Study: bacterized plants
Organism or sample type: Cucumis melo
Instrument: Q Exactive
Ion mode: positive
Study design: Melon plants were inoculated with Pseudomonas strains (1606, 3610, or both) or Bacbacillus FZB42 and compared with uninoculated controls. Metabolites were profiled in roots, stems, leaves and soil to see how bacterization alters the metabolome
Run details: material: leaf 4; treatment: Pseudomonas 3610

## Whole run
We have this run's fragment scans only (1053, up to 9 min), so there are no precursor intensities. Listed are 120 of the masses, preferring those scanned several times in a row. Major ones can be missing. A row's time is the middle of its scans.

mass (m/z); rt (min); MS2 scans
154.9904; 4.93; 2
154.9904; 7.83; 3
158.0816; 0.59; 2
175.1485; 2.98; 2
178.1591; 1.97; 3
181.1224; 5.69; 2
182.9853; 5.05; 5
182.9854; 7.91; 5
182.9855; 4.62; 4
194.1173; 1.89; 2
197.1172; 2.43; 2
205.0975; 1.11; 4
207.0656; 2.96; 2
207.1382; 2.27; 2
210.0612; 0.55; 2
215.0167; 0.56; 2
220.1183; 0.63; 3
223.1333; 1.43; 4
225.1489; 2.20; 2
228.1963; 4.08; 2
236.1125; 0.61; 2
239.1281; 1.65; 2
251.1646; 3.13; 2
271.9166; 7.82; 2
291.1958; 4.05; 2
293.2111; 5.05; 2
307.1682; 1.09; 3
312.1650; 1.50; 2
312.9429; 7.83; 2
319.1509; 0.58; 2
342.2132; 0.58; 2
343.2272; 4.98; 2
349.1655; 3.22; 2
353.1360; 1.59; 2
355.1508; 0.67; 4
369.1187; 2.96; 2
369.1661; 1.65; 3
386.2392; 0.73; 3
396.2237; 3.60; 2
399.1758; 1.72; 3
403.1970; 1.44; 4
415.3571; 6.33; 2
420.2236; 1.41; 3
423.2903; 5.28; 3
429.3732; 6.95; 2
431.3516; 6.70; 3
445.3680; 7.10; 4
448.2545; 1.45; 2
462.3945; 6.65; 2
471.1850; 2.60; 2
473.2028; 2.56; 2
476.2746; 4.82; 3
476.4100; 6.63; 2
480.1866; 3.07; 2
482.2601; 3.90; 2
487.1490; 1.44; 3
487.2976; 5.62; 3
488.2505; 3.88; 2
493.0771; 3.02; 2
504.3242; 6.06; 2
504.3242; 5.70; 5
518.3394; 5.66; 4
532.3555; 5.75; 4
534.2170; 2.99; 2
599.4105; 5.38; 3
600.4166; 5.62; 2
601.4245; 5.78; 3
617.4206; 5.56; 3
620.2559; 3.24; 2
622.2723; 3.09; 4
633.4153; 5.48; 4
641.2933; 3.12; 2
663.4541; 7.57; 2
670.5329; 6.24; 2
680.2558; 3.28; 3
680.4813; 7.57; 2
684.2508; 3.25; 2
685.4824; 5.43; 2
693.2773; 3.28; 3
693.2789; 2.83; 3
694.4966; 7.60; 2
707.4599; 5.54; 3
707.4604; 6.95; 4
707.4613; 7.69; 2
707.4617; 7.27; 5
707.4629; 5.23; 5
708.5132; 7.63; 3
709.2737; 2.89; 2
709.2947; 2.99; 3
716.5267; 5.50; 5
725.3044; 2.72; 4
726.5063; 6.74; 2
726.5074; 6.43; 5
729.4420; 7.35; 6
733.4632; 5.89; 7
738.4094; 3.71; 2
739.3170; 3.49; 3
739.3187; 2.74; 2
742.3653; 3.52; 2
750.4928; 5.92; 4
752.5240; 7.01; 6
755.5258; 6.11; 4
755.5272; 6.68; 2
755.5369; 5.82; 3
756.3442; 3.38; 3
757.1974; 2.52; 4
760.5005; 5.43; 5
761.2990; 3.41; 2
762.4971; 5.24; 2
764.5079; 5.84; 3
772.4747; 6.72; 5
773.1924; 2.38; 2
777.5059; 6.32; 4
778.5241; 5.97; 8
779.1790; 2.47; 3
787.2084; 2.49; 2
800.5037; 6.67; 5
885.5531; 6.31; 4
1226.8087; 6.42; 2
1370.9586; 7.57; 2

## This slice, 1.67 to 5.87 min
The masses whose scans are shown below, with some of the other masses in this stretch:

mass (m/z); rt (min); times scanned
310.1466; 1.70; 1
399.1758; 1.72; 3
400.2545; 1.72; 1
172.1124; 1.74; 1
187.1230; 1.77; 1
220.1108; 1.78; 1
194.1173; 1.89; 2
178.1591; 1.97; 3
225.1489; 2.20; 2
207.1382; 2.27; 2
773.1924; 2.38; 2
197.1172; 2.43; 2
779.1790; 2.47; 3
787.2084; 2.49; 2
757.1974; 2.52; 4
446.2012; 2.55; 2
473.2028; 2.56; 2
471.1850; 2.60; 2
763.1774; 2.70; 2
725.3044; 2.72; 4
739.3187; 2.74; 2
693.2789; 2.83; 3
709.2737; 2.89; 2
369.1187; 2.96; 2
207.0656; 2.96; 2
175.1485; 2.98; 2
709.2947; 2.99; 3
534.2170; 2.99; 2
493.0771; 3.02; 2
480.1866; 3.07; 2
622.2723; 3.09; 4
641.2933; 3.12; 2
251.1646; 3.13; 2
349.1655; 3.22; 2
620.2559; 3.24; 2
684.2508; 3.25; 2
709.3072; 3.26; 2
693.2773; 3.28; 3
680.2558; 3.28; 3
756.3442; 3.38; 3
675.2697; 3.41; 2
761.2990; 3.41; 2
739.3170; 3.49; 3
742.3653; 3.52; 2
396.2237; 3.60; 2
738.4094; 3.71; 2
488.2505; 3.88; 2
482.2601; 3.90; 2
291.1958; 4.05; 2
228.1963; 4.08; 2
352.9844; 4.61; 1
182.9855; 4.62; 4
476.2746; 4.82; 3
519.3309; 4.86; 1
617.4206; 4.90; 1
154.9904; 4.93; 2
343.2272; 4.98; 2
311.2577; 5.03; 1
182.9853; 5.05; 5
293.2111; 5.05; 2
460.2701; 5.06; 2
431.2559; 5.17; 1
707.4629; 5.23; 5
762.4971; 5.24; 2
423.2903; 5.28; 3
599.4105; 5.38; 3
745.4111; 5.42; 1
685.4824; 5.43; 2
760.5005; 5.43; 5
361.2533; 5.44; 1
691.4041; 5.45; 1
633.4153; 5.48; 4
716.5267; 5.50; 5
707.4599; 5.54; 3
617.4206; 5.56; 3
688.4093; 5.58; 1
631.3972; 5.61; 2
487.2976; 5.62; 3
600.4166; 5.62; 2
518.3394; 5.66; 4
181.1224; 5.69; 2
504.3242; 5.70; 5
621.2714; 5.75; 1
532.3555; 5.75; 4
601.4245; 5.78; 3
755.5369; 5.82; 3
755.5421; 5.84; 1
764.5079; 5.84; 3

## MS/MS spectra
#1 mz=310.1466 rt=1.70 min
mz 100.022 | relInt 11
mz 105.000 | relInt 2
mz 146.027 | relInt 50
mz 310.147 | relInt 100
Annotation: Formula candidates: C16H24NO3S+ 0.36.

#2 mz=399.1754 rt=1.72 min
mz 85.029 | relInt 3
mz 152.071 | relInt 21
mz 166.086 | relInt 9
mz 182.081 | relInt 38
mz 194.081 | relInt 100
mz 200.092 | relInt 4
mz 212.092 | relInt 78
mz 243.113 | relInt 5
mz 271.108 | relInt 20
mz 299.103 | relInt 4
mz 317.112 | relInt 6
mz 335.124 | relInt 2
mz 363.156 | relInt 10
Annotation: Best ion formula, uncertain: C18H27N2O8+.
Peak assignments: m/z 363.156 C18H23N2O6+ loss of 2 H2O; m/z 317.112 C16H17N2O5+; m/z 299.103 C16H15N2O4+; m/z 271.108 C15H15N2O3+; m/z 212.092 C10H14NO4+ loss of C8H13NO4; m/z 194.081 C10H12NO3+; m/z 182.081 C9H12NO3+; m/z 166.086 C9H12NO2+; m/z 152.071 C8H10NO2+

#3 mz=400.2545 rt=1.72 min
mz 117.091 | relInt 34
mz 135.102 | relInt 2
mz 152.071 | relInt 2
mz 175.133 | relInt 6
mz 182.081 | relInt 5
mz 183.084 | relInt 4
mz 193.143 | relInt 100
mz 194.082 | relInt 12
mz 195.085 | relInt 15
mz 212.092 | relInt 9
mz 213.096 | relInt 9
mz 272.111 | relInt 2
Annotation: Best ion formula, uncertain: C17H38NO9+.
Peak assignments: m/z 212.092 C10H14NO4+; m/z 194.082 C10H12NO3+; m/z 193.143 C9H21O4+; m/z 182.081 C9H12NO3+; m/z 175.133 C9H19O3+; m/z 117.091 C6H13O2+

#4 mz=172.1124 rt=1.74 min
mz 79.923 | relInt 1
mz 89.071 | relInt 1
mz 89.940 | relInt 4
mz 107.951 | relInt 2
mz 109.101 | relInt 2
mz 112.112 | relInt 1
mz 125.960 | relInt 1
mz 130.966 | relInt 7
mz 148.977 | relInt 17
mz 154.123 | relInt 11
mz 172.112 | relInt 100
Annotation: Likely inorganic or metal-containing ion. A better scan would help confirm this.

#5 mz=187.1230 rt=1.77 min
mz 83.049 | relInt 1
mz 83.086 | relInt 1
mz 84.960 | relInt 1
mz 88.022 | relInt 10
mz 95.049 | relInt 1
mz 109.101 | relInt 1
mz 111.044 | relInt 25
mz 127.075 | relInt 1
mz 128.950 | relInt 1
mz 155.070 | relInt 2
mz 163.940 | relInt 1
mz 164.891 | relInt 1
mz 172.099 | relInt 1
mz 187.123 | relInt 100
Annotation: Unknown.

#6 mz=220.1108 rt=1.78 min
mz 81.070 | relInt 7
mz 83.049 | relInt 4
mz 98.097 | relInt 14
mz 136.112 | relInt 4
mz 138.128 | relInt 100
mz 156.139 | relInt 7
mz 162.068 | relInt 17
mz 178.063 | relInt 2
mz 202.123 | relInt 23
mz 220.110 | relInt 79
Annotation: Low-mass fragments fit 156.139 C9H18NO+, 138.128 C9H16N+, 98.097 C6H12N+, 81.070 C6H9+.

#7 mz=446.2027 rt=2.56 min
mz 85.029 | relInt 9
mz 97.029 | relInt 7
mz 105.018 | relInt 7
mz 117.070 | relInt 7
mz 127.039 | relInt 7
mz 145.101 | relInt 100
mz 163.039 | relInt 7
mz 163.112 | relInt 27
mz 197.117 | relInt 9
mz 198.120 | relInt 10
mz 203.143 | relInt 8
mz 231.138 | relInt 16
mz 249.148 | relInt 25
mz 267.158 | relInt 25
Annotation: Best ion formula, uncertain: C20H32NO10+.
Peak assignments: m/z 267.158 C15H23O4+ loss of C5H9NO6; m/z 249.148 C15H21O3+ loss of C5H11NO7; m/z 231.138 C15H19O2+; m/z 203.143 C14H19O+; m/z 197.117 C11H17O3+; m/z 163.112 C11H15O+; m/z 163.039 C9H7O3+; m/z 145.101 C11H13+; m/z 127.039 C6H7O3+; m/z 117.070 C9H9+; m/z 105.018 C3H5O4+; m/z 97.029 C5H5O2+; m/z 85.029 C4H5O2+

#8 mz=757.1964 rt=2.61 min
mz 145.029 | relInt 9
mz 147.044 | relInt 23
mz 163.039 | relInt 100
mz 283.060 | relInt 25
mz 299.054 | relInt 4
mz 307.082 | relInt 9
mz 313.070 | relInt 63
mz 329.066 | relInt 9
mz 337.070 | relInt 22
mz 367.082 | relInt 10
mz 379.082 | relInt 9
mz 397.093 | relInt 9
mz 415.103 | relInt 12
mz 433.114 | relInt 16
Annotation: Tentatively O=C(C=Cc1ccc(O)c(O)c1)OCC1OC(OC2C(c3c(O)cc4oc(-c5ccc(O)cc5)cc(=O)c4c3O)OC(CO)C(O)C2O)C(O)C(O)C1O or a related isomer (C36H36O18, [M+H]+). Class: Flavonoids.
Peak assignments: m/z 433.114 C21H21O10+; m/z 415.103 C21H19O9+; m/z 397.093 C21H17O8+; m/z 379.082 C21H15O7+; m/z 367.082 C20H15O7+; m/z 337.070 C19H13O6+; m/z 329.066 C17H13O7+; m/z 313.070 C17H13O6+; m/z 307.082 C15H15O7+; m/z 299.054 C16H11O6+; m/z 283.060 C16H11O5+; m/z 163.039 C9H7O3+; m/z 147.044 C9H7O2+; m/z 145.029 C9H5O2+
Candidates for C36H36O18 [M+H]+, with the chance of each: O=C(C=Cc1ccc(O)c(O)c1)OCC1OC(OC2C(c3c(O)cc4oc(-c5ccc(O)cc5)cc(=O)c4c3O)OC(CO)C(O)C2O)C(O)C(O)C1O 0.23; Isovitexin 7-O-(6'''-caffeoyl)-glucopyranoside, O=C(C=Cc1ccc(O)c(O)c1)OCC1OC(Oc2cc3oc(-c4ccc(O)cc4)cc(=O)c3c(O)c2C2OC(CO)C(O)C(O)C2O)C(O)C(O)C1O 0.08; something else 0.69

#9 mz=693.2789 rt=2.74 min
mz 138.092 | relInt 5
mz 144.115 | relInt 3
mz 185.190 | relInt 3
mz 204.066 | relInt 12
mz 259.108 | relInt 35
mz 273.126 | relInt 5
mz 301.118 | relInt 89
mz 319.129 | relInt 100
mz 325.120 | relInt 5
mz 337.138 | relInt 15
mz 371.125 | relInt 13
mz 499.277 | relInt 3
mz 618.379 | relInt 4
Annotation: C35H41N4O11+; most likely C35H40N4O11 as [M+H]+. No structure assigned. Class: Tetrapyrroles and derivatives.
Peak assignments: m/z 371.125 C19H19N2O6+; m/z 319.129 C16H19N2O5+; m/z 301.118 C16H17N2O4+; m/z 259.108 C14H15N2O3+; m/z 204.066 C11H10NO3+; m/z 138.092 C8H12NO+
Candidates for C35H40N4O11 [M+H]+, with the chance of each: COC(=O)C1C(=O)c2c([nH]c(Cc3[nH]c(C=O)c(C)c3CCO)c2C)C1c1[nH]c(C=C2NC(=O)C(C(O)CO)=C2CO)c(C)c1CCC(=O)O (in silico) 0.11; something else 0.89

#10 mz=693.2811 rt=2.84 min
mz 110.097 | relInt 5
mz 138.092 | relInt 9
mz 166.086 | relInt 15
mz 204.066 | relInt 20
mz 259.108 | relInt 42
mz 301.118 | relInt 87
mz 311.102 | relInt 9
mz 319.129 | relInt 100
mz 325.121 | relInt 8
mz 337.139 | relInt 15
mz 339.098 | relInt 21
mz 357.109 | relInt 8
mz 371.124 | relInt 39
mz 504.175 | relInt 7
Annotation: C35H41N4O11+; most likely C35H40N4O11 as [M+H]+. No structure assigned.
Peak assignments: m/z 371.124 C19H19N2O6+; m/z 357.109 C18H17N2O6+; m/z 339.098 C18H15N2O5+; m/z 337.139 C16H21N2O6+; m/z 319.129 C16H19N2O5+; m/z 311.102 C17H15N2O4+; m/z 301.118 C16H17N2O4+; m/z 259.108 C14H15N2O3+; m/z 204.066 C11H10NO3+; m/z 166.086 C9H12NO2+; m/z 138.092 C8H12NO+; m/z 110.097 C7H12N+

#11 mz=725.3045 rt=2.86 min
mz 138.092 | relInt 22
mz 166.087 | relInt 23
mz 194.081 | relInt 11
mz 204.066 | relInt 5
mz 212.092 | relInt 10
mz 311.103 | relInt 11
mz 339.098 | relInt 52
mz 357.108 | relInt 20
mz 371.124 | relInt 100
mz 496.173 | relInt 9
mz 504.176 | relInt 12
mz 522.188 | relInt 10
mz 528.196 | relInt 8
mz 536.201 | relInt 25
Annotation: Best ion formula, uncertain: C36H45N4O12+. Another ion of the same compound would help confirm this.
Peak assignments: m/z 528.196 C26H30N3O9+ loss of C10H15NO3; m/z 522.188 C27H28N3O8+; m/z 504.176 C27H26N3O7+; m/z 371.124 C19H19N2O6+; m/z 357.108 C18H17N2O6+; m/z 311.103 C17H15N2O4+; m/z 212.092 C10H14NO4+; m/z 204.066 C11H10NO3+; m/z 194.081 C10H12NO3+; m/z 166.087 C9H12NO2+; m/z 138.092 C8H12NO+

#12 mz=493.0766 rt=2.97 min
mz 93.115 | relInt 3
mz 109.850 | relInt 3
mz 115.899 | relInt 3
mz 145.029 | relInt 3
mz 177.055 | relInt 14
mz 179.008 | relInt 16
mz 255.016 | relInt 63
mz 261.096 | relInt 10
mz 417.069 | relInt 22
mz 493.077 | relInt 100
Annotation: Formula candidates: C17H21N2O13S+ 0.09.

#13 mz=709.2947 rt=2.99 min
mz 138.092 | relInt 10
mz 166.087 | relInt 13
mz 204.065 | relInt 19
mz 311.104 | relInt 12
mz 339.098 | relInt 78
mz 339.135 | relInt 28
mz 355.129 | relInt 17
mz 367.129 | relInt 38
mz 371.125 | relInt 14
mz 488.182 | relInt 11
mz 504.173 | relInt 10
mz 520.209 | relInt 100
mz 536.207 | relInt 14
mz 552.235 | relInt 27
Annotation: Low-mass fragments fit 166.087 C9H12NO2+, 138.092 C8H12NO+. Formula candidates: C35H46N2NaO12+ 0.11.

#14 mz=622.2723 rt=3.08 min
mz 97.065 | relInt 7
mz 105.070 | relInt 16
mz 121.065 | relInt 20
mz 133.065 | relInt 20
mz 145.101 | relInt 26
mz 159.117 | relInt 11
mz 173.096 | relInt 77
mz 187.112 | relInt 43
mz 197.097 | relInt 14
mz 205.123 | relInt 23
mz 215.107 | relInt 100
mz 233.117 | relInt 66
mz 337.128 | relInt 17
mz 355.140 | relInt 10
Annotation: Best ion formula, uncertain: C27H44NO15+.
Peak assignments: m/z 355.140 C17H23O8+; m/z 337.128 C17H21O7+; m/z 233.117 C14H17O3+; m/z 215.107 C14H15O2+; m/z 205.123 C13H17O2+; m/z 197.097 C14H13O+; m/z 187.112 C13H15O+; m/z 173.096 C12H13O+; m/z 159.117 C12H15+; m/z 145.101 C11H13+; m/z 133.065 C9H9O+; m/z 121.065 C8H9O+; m/z 105.070 C8H9+; m/z 97.065 C6H9O+

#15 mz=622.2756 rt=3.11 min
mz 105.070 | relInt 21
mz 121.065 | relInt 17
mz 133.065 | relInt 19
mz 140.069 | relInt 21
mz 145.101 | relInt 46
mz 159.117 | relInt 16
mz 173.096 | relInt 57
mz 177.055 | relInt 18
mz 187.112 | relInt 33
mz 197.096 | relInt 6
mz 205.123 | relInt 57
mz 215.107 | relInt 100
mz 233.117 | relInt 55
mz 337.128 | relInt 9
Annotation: Formula candidates: C29H46NNaO10P+ 0.53. If right, neutral C29H46NO10P, [M+Na]+. Assuming C29H46NNaO10P+: assigned ions: 337.128 C17H21O7+, 233.117 C14H17O3+, 215.107 C14H15O2+, 205.123 C13H17O2+, 197.096 C14H13O+, 187.112 C13H15O+, 177.055 C10H9O3+, 173.096 C12H13O+, 159.117 C12H15+, 145.101 C11H13+, 140.069 C5H11NNaO2+, 133.065 C9H9O+, 121.065 C8H9O+, 105.070 C8H9+.

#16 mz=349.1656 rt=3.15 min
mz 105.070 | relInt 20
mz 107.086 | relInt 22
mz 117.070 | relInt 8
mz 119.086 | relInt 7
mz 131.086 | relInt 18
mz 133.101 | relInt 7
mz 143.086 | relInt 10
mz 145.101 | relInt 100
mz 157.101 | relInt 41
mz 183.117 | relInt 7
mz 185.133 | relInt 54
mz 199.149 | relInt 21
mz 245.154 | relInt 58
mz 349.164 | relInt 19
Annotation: Best ion formula, uncertain: C19H25O6+.
Peak assignments: m/z 349.164 C19H25O6+ (precursor); m/z 245.154 C16H21O2+ loss of C3H4O4; m/z 199.149 C15H19+ loss of C4H6O6; m/z 185.133 C14H17+ loss of C5H8O6; m/z 183.117 C14H15+ loss of C5H10O6; m/z 157.101 C12H13+ loss of C7H12O6; m/z 145.101 C11H13+; m/z 143.086 C11H11+; m/z 133.101 C10H13+; m/z 131.086 C10H11+; m/z 119.086 C9H11+; m/z 117.070 C9H9+; m/z 107.086 C8H11+; m/z 105.070 C8H9+

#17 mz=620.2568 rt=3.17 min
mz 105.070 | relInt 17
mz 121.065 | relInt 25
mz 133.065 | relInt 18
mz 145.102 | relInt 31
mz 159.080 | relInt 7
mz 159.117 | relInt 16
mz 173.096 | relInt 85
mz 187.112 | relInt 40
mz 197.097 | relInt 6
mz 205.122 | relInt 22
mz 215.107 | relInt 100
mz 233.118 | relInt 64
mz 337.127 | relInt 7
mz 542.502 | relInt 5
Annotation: C27H42NO15+; most likely C27H38O15 as [M+NH4]+. No structure assigned.
Peak assignments: m/z 337.127 C17H21O7+; m/z 233.118 C14H17O3+; m/z 215.107 C14H15O2+; m/z 205.122 C13H17O2+; m/z 197.097 C14H13O+; m/z 187.112 C13H15O+; m/z 173.096 C12H13O+; m/z 159.117 C12H15+; m/z 159.080 C11H11O+; m/z 145.102 C11H13+; m/z 133.065 C9H9O+; m/z 121.065 C8H9O+; m/z 105.070 C8H9+

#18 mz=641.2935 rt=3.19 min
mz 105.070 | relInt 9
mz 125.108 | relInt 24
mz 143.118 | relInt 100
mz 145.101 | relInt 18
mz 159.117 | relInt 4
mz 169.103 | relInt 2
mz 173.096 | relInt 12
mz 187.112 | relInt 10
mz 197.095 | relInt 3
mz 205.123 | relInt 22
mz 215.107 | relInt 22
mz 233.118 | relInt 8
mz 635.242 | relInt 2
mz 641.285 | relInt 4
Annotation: Low-mass fragments fit 145.101 C11H13+, 143.118 C7H15N2O+, 125.108 C7H13N2+, 105.070 C8H9+. Formula candidates: C30H45N2O13+ 0.09.

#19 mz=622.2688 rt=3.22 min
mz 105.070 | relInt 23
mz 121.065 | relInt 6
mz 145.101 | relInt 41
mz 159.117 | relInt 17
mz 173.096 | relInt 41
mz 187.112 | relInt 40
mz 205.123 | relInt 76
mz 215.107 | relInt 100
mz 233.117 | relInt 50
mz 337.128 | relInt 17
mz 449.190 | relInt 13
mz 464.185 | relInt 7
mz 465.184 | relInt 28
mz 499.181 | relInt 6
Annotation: Best ion formula, uncertain: C27H44NO15+.
Peak assignments: m/z 465.184 C19H31NO12+•; m/z 449.190 C19H31NO11+•; m/z 337.128 C17H21O7+; m/z 233.117 C14H17O3+; m/z 215.107 C14H15O2+; m/z 205.123 C13H17O2+; m/z 187.112 C13H15O+; m/z 173.096 C12H13O+; m/z 159.117 C12H15+; m/z 145.101 C11H13+; m/z 121.065 C8H9O+; m/z 105.070 C8H9+

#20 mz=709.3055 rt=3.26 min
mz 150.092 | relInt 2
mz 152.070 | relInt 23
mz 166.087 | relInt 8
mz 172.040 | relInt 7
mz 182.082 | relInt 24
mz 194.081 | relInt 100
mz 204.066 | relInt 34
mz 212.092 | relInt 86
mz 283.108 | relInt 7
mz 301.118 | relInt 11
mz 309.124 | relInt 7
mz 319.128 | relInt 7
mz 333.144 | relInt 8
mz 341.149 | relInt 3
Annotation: Low-mass fragments fit 166.087 C9H12NO2+. Formula candidates: C29H50N4O14P+ 0.08.

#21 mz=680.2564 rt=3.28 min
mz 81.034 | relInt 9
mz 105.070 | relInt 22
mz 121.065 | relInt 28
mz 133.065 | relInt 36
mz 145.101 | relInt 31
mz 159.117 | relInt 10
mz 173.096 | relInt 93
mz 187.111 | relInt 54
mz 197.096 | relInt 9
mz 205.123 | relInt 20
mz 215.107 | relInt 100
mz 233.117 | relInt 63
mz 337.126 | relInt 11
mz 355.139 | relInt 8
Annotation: Formula candidates: C32H42NO15+ 0.63. If right, neutral C32H38O15, [M+NH4]+. Assuming C32H42NO15+: fragments: 355.139 C17H23O8+, 233.117 C14H17O3+, 215.107 C14H15O2+, 205.123 C13H17O2+, 197.096 C14H13O+, 187.111 C13H15O+, 173.096 C12H13O+, 159.117 C12H15+, 145.101 C11H13+, 133.065 C9H9O+, 121.065 C8H9O+, 105.070 C8H9+, 81.034 C5H5O+.

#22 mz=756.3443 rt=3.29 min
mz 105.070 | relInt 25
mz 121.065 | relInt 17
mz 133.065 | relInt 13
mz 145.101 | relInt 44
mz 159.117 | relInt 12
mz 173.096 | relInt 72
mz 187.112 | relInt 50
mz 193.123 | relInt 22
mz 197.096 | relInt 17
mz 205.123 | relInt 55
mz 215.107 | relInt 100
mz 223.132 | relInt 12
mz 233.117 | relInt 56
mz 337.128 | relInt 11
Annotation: Best ion formula, uncertain: C36H54NO16+.
Peak assignments: m/z 337.128 C17H21O7+; m/z 233.117 C14H17O3+; m/z 215.107 C14H15O2+; m/z 205.123 C13H17O2+; m/z 197.096 C14H13O+; m/z 193.123 C12H17O2+; m/z 187.112 C13H15O+; m/z 173.096 C12H13O+; m/z 159.117 C12H15+; m/z 145.101 C11H13+; m/z 133.065 C9H9O+; m/z 121.065 C8H9O+; m/z 105.070 C8H9+

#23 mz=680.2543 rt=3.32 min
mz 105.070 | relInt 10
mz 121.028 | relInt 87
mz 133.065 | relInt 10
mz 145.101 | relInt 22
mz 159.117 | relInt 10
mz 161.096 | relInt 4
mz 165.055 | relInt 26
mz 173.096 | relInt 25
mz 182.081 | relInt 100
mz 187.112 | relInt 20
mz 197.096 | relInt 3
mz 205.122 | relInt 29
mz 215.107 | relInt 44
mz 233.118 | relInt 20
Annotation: Low-mass fragments fit 159.117 C12H15+, 145.101 C11H13+, 105.070 C8H9+. Formula candidates: C32H42NO15+ 0.17.

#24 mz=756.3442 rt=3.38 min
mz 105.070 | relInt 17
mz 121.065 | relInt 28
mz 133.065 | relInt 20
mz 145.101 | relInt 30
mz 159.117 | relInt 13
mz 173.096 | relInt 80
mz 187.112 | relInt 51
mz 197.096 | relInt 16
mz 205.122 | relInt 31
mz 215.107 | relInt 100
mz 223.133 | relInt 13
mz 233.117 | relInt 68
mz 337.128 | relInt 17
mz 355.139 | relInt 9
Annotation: Best ion formula, uncertain: C36H54NO16+.
Peak assignments: m/z 355.139 C17H23O8+; m/z 337.128 C17H21O7+; m/z 233.117 C14H17O3+; m/z 223.133 C13H19O3+; m/z 215.107 C14H15O2+; m/z 205.122 C13H17O2+; m/z 197.096 C14H13O+; m/z 187.112 C13H15O+; m/z 173.096 C12H13O+; m/z 159.117 C12H15+; m/z 145.101 C11H13+; m/z 133.065 C9H9O+; m/z 121.065 C8H9O+; m/z 105.070 C8H9+

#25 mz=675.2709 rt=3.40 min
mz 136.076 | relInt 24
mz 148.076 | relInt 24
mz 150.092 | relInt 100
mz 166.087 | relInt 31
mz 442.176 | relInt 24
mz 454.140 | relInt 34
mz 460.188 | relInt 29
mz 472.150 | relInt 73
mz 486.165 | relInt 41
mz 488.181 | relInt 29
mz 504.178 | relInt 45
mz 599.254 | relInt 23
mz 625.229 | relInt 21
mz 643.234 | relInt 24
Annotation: C35H39N4O10+; most likely C35H38N4O10 as [M+H]+. No structure assigned. Class: Tetrapyrroles and derivatives.
Peak assignments: m/z 625.229 C34H33N4O8+; m/z 504.178 C27H26N3O7+ loss of C8H13NO3; m/z 488.181 C27H26N3O6+ loss of C8H13NO4; m/z 486.165 C27H24N3O6+ loss of C8H15NO4; m/z 472.150 C26H22N3O6+; m/z 460.188 C26H26N3O5+; m/z 454.140 C26H20N3O5+; m/z 442.176 C26H24N3O4+; m/z 166.087 C9H12NO2+; m/z 150.092 C9H12NO+; m/z 148.076 C9H10NO+; m/z 136.076 C8H10NO+

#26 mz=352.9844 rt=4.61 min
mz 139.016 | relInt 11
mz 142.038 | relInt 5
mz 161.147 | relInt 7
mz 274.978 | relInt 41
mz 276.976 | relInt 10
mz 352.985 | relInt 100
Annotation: Likely inorganic or metal-containing ion. A better scan would help confirm this.

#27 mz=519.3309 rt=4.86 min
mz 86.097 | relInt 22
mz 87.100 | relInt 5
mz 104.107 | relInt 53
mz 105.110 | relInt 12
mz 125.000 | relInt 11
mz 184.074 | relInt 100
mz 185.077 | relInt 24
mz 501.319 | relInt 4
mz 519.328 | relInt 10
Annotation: Low-mass fragments fit 104.107 C5H14NO+, 86.097 C5H12N+. Formula candidates: C24H48N4O6P+ 0.08.

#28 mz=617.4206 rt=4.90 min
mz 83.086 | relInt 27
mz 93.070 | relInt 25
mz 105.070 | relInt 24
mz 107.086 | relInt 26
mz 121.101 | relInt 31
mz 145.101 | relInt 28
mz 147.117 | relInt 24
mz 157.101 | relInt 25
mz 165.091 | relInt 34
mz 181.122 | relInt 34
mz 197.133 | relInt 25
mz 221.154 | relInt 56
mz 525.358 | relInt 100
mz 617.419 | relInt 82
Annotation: C40H57O5+; most likely C40H56O5 as [M+H]+. No structure assigned. Class: Prenol lipids.
Peak assignments: m/z 617.419 C40H57O5+ (precursor); m/z 525.358 C33H49O5+ loss of C7H8; m/z 221.154 C14H21O2+; m/z 197.133 C15H17+; m/z 181.122 C11H17O2+; m/z 165.091 C10H13O2+; m/z 157.101 C12H13+; m/z 147.117 C11H15+; m/z 145.101 C11H13+; m/z 121.101 C9H13+; m/z 107.086 C8H11+; m/z 105.070 C8H9+; m/z 93.070 C7H9+; m/z 83.086 C6H11+

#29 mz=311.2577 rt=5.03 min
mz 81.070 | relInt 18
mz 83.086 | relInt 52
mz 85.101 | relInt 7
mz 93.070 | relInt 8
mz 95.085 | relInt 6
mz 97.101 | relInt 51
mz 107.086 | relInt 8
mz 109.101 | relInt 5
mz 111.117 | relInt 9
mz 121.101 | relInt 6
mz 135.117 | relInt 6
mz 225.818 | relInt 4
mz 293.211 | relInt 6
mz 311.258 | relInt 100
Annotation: Tentatively the lipid MG 16:1 (C19H36O4, [M+H-H2O]+).
Peak assignments: m/z 311.258 C19H35O3+ (precursor); m/z 135.117 C10H15+ loss of C9H20O3; m/z 121.101 C9H13+ loss of C10H22O3; m/z 111.117 C8H15+; m/z 109.101 C8H13+; m/z 107.086 C8H11+; m/z 97.101 C7H13+; m/z 95.085 C7H11+; m/z 93.070 C7H9+; m/z 85.101 C6H13+; m/z 83.086 C6H11+; m/z 81.070 C6H9+

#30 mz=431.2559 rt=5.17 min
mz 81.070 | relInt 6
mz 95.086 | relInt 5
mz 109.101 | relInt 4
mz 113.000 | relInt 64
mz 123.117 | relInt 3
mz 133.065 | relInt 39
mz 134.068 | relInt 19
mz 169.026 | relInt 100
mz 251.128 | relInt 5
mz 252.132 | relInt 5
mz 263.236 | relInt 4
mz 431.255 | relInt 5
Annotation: Formula candidates: C22H40O6P+ 0.70. If right, neutral C22H39O6P, [M+H]+. Assuming C22H40O6P+: assigned ions: 169.026 C4H10O5P+, 133.065 C9H9O+, 113.000 CH6O4P+, 95.086 C7H11+, 81.070 C6H9+.

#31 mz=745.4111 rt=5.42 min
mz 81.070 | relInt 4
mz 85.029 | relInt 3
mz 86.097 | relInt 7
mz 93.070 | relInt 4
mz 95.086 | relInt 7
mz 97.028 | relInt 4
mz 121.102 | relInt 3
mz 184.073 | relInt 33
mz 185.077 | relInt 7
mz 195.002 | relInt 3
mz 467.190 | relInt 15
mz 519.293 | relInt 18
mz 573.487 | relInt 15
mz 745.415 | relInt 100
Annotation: Low-mass fragments fit 121.102 C9H13+, 97.028 C5H5O2+, 95.086 C7H11+, 93.070 C7H9+, 86.097 C5H12N+, 85.029 C4H5O2+, 81.070 C6H9+.

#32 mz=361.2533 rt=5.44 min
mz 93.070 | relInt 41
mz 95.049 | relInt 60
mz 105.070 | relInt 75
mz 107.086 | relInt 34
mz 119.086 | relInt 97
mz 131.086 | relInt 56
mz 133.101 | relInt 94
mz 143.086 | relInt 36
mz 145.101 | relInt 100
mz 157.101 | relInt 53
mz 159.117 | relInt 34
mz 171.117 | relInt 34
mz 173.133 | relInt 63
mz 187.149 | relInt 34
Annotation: Formula candidates: C26H33O+ 0.90; C18H37N2O3S+ 0.08. Assuming C26H33O+: fragment formulas: 187.149 C14H19+, 173.133 C13H17+, 171.117 C13H15+, 159.117 C12H15+, 157.101 C12H13+, 145.101 C11H13+, 143.086 C11H11+, 133.101 C10H13+, 131.086 C10H11+, 119.086 C9H11+, 107.086 C8H11+, 105.070 C8H9+, 95.049 C6H7O+, 93.070 C7H9+. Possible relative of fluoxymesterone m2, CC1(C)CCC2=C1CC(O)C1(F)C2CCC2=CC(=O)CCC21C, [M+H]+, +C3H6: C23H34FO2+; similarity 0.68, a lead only.

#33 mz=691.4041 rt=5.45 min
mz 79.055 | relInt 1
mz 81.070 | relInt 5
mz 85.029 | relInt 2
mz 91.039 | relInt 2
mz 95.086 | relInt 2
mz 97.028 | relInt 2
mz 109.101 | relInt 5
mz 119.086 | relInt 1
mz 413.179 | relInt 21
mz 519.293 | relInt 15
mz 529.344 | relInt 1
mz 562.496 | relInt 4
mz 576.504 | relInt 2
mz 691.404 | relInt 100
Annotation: Best ion formula, uncertain: C36H60NaO11+.
Peak assignments: m/z 691.404 C36H60NaO11+ (precursor); m/z 519.293 C27H44NaO8+ loss of C9H16O3; m/z 413.179 C18H30NaO9+; m/z 119.086 C9H11+; m/z 109.101 C8H13+; m/z 97.028 C5H5O2+; m/z 95.086 C7H11+; m/z 91.039 C3H7O3+; m/z 85.029 C4H5O2+; m/z 81.070 C6H9+; m/z 79.055 C6H7+

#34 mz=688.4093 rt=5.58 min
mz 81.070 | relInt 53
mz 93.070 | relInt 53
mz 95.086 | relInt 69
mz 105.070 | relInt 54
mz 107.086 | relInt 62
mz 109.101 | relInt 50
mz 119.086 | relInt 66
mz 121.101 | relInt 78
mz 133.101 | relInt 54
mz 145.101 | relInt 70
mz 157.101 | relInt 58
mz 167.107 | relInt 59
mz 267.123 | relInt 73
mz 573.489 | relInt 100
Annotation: Low-mass fragments fit 157.101 C12H13+, 145.101 C11H13+, 133.101 C10H13+, 121.101 C9H13+, 119.086 C9H11+, 109.101 C8H13+, 107.086 C8H11+, 105.070 C8H9+, 95.086 C7H11+, 93.070 C7H9+, 81.070 C6H9+.

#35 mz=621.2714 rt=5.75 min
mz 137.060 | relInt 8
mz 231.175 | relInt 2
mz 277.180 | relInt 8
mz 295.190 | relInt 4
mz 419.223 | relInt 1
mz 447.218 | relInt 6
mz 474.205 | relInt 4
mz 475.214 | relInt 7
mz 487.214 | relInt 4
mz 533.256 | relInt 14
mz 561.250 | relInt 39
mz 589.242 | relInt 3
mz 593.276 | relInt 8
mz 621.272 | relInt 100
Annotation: Best ion formula, uncertain: C36H37N4O6+.
Peak assignments: m/z 621.272 C36H37N4O6+ (precursor); m/z 593.276 C35H37N4O5+ loss of CO; m/z 561.250 C34H33N4O4+ loss of C2H4O2; m/z 533.256 C33H33N4O3+ loss of C3H4O3; m/z 475.214 C30H27N4O2+ loss of C6H10O4; m/z 295.190 C17H27O4+; m/z 277.180 C17H25O3+; m/z 231.175 C16H23O+; m/z 137.060 C8H9O2+

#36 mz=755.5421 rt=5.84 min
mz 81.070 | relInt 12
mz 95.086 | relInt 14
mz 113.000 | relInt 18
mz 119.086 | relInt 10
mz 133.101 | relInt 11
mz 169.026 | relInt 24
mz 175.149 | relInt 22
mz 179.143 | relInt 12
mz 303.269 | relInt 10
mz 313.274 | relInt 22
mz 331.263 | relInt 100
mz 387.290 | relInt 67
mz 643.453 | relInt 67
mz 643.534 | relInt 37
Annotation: Tentatively the lipid PA 39:5 (C42H73O8P, [M+NH4]+). What was isolated is the M+1 isotope of that ion.

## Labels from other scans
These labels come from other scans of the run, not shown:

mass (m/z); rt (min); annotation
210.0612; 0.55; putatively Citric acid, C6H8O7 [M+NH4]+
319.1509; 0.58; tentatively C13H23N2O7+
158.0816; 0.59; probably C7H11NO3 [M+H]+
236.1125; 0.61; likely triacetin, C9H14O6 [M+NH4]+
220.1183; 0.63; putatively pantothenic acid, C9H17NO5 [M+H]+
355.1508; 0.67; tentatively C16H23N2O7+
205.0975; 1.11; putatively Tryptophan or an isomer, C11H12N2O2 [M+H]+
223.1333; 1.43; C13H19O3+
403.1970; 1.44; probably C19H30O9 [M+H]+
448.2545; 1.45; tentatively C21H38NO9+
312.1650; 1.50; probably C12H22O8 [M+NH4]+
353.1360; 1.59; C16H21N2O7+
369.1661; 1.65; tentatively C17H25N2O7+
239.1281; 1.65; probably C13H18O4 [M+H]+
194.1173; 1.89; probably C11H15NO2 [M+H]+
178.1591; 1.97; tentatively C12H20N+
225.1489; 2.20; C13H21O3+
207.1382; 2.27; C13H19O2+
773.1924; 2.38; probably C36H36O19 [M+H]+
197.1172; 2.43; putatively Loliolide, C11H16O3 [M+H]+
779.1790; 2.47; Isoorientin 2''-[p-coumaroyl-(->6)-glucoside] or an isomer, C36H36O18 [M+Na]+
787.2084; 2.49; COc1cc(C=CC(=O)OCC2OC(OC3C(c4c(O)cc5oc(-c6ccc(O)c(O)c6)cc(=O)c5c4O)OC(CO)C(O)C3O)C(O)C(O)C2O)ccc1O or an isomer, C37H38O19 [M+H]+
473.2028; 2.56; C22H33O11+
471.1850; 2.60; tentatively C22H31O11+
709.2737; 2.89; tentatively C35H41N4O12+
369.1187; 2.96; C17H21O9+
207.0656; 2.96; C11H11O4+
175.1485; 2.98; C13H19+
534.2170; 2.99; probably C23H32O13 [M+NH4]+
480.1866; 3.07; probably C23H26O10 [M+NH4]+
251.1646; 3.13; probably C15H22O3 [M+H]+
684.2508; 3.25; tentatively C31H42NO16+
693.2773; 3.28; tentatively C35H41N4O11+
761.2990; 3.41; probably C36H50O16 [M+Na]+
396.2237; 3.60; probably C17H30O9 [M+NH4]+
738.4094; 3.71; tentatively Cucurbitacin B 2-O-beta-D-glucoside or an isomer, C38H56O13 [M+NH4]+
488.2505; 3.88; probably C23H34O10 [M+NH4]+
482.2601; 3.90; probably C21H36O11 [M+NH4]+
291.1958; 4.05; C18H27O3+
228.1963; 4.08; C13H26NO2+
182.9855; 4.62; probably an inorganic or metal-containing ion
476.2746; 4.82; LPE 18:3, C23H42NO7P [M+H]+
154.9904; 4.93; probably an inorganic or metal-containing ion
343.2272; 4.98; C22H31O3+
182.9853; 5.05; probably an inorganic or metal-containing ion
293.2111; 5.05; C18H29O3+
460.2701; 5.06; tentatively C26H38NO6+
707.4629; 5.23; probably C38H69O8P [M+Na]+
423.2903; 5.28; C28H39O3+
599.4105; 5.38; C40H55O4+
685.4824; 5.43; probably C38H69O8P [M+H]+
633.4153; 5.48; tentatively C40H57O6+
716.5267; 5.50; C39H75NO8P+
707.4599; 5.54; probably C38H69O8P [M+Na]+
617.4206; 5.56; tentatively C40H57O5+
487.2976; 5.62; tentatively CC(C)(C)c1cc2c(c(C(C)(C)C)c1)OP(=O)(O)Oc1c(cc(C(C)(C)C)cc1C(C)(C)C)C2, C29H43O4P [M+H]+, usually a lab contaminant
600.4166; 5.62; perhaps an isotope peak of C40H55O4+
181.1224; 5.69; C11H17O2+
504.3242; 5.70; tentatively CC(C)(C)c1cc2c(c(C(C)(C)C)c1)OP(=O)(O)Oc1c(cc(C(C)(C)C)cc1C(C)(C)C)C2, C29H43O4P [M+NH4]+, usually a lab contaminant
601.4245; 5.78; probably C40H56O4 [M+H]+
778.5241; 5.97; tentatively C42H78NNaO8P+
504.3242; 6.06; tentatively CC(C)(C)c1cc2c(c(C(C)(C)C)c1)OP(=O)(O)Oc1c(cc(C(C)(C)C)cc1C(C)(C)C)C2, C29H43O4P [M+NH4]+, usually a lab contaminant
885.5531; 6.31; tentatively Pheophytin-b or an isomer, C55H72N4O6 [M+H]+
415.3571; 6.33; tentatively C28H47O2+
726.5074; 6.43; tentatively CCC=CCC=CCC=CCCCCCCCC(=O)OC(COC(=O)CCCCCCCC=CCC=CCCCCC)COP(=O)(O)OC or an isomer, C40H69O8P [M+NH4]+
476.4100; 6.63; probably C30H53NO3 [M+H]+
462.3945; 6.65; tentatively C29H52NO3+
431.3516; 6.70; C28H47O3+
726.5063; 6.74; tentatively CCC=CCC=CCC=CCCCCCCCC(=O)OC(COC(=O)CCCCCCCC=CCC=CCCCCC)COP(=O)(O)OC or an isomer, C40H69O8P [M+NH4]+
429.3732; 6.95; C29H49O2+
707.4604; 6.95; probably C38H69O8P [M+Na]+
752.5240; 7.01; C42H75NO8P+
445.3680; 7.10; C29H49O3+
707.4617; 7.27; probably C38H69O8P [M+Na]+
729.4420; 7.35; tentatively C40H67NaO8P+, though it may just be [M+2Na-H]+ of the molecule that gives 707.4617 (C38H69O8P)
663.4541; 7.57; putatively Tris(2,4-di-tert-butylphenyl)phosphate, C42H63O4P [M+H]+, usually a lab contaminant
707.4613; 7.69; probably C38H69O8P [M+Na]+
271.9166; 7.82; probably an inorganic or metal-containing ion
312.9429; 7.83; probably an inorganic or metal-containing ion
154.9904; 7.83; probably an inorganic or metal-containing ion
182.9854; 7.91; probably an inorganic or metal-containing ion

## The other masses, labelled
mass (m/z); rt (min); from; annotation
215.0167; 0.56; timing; probably [M+Na]+ of the molecule that gives 210.0612 (putatively Citric acid)
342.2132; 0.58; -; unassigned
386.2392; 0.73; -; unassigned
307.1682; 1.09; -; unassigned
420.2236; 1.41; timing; probably [M+NH4]+ of the molecule that gives 403.1970 (C19H30O9)
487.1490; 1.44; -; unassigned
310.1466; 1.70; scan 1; unassigned
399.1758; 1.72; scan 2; tentatively C18H27N2O8+
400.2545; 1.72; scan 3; tentatively C17H38NO9+
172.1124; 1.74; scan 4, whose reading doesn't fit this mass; unassigned
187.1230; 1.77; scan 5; unassigned
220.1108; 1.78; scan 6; unassigned
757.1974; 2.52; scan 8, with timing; tentatively O=C(C=Cc1ccc(O)c(O)c1)OCC1OC(OC2C(c3c(O)cc4oc(-c5ccc(O)cc5)cc(=O)c4c3O)OC(CO)C(O)C2O)C(O)C(O)C1O or an isomer, C36H36O18 [M+H]+, though it may just be [M+H]+ of the molecule that gives 779.1790 (C36H36O18)
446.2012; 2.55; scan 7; tentatively C20H32NO10+
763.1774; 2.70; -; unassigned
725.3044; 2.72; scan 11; tentatively C36H45N4O12+
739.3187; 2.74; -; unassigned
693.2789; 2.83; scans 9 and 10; probably C35H40N4O11 [M+H]+
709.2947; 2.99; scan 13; unassigned
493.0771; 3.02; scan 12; unassigned
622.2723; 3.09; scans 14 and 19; tentatively C27H44NO15+
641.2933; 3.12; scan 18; unassigned
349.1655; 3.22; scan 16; tentatively C19H25O6+
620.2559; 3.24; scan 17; probably C27H38O15 [M+NH4]+
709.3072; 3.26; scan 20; unassigned
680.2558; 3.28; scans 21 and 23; unassigned
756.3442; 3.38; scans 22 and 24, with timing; probably [M+NH4]+ of the molecule that gives 761.2990 (C36H50O16)
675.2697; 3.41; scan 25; probably C35H38N4O10 [M+H]+
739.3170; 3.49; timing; probably [M+H]+ of the molecule that gives 761.2990 (C36H50O16)
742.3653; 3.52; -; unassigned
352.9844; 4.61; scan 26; probably an inorganic or metal-containing ion
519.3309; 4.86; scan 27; unassigned
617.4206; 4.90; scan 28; probably C40H56O5 [M+H]+
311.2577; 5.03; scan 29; tentatively MG 16:1, C19H36O4 [M+H-H2O]+
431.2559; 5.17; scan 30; unassigned
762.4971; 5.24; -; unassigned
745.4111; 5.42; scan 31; unassigned
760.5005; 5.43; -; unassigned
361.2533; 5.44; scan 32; unassigned
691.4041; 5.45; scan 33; tentatively C36H60NaO11+
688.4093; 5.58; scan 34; unassigned
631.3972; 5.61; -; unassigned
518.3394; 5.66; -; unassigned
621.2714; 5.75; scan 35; tentatively C36H37N4O6+
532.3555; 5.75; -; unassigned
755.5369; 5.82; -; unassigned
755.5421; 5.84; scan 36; perhaps an isotope peak of C42H77NO8P+
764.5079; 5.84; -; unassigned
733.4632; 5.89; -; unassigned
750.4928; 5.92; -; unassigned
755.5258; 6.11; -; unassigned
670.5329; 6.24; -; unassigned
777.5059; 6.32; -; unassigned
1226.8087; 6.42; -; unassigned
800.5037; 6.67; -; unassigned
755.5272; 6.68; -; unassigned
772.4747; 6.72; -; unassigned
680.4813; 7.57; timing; probably [M+NH4]+ of the molecule that gives 663.4541 (putatively Tris(2,4-di-tert-butylphenyl)phosphate), usually a lab contaminant
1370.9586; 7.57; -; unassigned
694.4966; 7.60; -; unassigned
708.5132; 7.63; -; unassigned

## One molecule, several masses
- At 0.55 min, 2 masses probably come from one molecule, putatively Citric acid (C6H8O7): 210.0612 [M+NH4]+ and 215.0167 [M+Na]+.
- At 1.44 min, 2 masses probably come from one molecule, C19H30O9: 403.1970 [M+H]+ and 420.2236 [M+NH4]+.
- At 3.41 min, 3 masses probably come from one molecule, C36H50O16: 761.2990 [M+Na]+, 739.3170 [M+H]+ and 756.3442 [M+NH4]+.
- At 7.57 min, 2 masses probably come from one molecule, putatively Tris(2,4-di-tert-butylphenyl)phosphate (C42H63O4P), usually a lab contaminant: 663.4541 [M+H]+ and 680.4813 [M+NH4]+.